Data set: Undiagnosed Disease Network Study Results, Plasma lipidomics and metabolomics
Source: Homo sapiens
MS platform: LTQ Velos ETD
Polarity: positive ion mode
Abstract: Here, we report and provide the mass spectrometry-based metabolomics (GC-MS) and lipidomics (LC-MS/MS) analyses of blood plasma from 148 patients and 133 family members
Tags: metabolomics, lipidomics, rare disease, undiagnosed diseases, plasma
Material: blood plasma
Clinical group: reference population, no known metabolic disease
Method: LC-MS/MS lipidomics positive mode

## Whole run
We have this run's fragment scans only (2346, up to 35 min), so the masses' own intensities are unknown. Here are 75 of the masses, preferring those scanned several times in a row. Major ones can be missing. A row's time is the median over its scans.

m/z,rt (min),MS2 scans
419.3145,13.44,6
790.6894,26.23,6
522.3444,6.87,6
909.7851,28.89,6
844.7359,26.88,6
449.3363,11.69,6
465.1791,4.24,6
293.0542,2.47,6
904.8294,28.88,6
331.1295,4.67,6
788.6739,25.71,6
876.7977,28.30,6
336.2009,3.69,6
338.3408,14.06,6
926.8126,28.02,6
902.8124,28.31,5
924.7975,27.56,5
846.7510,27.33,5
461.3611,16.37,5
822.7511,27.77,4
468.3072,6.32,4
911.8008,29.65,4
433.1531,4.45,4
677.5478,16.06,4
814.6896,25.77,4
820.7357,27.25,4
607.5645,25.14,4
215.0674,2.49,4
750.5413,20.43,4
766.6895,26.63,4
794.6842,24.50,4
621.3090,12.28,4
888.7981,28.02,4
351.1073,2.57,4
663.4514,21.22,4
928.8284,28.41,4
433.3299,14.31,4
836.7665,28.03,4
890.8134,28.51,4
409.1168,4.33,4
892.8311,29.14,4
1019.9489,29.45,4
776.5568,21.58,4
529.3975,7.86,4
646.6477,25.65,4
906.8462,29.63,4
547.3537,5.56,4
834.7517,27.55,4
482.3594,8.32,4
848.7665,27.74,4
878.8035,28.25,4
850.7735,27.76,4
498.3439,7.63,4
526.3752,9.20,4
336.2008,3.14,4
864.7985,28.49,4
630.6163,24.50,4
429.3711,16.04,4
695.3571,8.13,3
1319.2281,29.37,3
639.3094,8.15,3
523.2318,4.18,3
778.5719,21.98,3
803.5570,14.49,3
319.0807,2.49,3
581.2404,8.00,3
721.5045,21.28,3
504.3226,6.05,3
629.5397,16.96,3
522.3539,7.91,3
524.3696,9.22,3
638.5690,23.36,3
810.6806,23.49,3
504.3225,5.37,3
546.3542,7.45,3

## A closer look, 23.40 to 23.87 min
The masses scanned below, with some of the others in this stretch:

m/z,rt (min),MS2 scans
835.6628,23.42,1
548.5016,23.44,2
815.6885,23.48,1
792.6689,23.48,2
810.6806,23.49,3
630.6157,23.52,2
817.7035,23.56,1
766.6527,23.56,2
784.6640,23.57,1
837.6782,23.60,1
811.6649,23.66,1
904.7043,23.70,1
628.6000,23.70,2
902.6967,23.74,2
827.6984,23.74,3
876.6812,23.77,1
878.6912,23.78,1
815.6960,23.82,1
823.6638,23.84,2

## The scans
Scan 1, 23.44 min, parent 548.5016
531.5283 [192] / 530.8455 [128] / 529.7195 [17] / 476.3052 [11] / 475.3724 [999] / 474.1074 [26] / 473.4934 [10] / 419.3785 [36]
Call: Composition C35H66NO3+; not identified further. A better scan would help confirm this. Much of the strong signal is not assigned to this ion.

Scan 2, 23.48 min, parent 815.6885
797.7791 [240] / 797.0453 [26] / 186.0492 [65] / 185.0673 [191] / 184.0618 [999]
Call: Tentatively the lipid SM 42:2;O2 (C47H93N2O6P, [M+H]+). What was isolated is the M+2 isotope of that ion. Confidence 0.58.

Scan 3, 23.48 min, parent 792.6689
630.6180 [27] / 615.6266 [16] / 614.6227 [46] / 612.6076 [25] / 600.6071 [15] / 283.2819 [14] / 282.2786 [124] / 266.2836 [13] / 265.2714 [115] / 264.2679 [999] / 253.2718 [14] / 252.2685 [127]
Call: Probably HexCer 42:2;O2, C48H91NO8, as [M+H-H2O]+. Confidence 0.81.
Peak assignments: 252.2685 = C17H34N+; 264.2679 = C18H34N+; 282.2786 = C18H36NO+; 614.6227 = C42H80NO+ (loss of C6H10O6)

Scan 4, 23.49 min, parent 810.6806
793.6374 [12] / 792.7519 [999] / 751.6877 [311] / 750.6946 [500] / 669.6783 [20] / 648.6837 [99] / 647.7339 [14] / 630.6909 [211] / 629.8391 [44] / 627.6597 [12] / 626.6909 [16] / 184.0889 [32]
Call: Composition C48H92NO8+; not identified further. A better scan would help confirm this.

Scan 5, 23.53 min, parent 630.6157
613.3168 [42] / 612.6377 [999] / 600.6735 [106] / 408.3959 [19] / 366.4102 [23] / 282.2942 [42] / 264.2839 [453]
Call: Tentative composition C42H80NO2+. A better scan would help confirm this. Much of the strong signal is not assigned to this ion.

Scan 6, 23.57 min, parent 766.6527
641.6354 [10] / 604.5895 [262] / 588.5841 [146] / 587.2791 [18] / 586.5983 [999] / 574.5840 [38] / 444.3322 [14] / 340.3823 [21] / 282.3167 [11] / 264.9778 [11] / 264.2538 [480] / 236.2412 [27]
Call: Composition C46H88NO7+; not identified further. A better scan would help confirm this.

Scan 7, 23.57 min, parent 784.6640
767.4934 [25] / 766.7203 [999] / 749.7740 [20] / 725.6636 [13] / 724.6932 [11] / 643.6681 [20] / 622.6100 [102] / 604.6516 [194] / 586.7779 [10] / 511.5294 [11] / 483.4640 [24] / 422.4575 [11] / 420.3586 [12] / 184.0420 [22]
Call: Tentative composition C46H90NO8+. A better scan would help confirm this. Much of the strong signal is not assigned to this ion.

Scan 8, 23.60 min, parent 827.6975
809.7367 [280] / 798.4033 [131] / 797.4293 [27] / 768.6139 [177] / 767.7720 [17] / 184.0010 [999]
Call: Tentatively the lipid SM 43:2;O2 (C48H95N2O6P, [M+H]+). A better scan would help confirm this. Confidence 0.68.
Peak assignments: 184.0010 = C3H7NO6P+

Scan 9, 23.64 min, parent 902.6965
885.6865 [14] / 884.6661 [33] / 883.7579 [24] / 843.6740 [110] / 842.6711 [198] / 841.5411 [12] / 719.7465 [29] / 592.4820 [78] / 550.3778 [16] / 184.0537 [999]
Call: Tentative composition C54H97NO7P+. A better scan would help confirm this.

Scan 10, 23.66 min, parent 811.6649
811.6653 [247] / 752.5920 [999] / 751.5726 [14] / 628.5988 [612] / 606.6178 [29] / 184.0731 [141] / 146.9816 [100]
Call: Probably SM 40:0;O2, C45H93N2O6P, as [M+Na]+. Confidence 0.77.
Peak assignments: 146.9816 = C2H5NaO4P+; 628.5988 = C40H79NNaO2+ (loss of C5H14NO4P); 752.5920 = C42H84NNaO6P+ (loss of C3H9N); 811.6653 = C45H93N2NaO6P+ precursor

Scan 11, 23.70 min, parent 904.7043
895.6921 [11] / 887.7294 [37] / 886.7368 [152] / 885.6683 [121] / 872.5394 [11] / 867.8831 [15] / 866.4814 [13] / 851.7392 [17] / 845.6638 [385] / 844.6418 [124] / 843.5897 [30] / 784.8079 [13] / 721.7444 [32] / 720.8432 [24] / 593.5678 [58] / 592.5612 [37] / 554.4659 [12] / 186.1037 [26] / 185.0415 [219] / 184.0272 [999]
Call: Tentatively the lipid PC O-46:7 (C54H96NO7P, [M+H]+). What was isolated is the M+2 isotope of that ion. Confidence 0.58.

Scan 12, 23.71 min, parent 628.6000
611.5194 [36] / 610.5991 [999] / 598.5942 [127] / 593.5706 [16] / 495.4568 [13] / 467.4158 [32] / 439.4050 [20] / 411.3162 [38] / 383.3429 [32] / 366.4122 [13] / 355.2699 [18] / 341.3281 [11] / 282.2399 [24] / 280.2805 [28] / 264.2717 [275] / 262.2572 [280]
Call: Tentative composition C42H78NO2+. A better scan would help confirm this. Much of the strong signal is not assigned to this ion.

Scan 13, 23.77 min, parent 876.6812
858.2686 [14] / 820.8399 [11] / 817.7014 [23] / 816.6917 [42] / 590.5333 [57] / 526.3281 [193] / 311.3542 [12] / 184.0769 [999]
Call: Tentative composition C52H95NO7P+.

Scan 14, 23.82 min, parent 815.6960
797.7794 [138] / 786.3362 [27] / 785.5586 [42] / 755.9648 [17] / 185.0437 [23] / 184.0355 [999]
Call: Tentative composition C47H96N2O6P+.

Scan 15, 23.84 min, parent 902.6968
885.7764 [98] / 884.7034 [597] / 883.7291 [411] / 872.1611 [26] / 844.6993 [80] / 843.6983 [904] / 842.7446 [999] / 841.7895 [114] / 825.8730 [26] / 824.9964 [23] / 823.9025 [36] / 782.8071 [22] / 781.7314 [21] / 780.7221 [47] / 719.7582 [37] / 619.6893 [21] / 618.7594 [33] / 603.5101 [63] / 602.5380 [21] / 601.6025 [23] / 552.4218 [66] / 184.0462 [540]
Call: Tentative composition C54H97NO7P+. A better scan would help confirm this.

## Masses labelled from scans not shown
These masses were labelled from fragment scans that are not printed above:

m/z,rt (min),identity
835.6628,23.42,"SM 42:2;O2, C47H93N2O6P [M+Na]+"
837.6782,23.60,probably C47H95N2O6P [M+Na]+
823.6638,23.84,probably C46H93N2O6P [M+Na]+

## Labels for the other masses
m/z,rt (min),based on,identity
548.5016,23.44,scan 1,probably C35H66NO3+ (the spectrum may be mixed)
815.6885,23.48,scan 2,perhaps an isotope peak of C47H94N2O6P+
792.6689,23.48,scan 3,"likely HexCer 42:2;O2, C48H91NO8 [M+H-H2O]+"
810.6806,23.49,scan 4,probably C48H92NO8+
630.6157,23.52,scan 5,tentatively C42H80NO2+ (the spectrum may be mixed)
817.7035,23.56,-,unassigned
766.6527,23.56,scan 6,probably C46H88NO7+
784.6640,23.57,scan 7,tentatively C46H90NO8+ (the spectrum may be mixed)
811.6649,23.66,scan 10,"likely SM 40:0;O2, C45H93N2O6P [M+Na]+"
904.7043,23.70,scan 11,perhaps an isotope peak of C54H97NO7P+
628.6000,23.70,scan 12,tentatively C42H78NO2+ (the spectrum may be mixed)
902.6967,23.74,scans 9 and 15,tentatively C54H97NO7P+
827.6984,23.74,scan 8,"tentatively SM 43:2;O2, C48H95N2O6P [M+H]+"
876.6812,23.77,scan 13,tentatively C52H95NO7P+
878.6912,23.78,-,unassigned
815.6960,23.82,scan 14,tentatively C47H96N2O6P+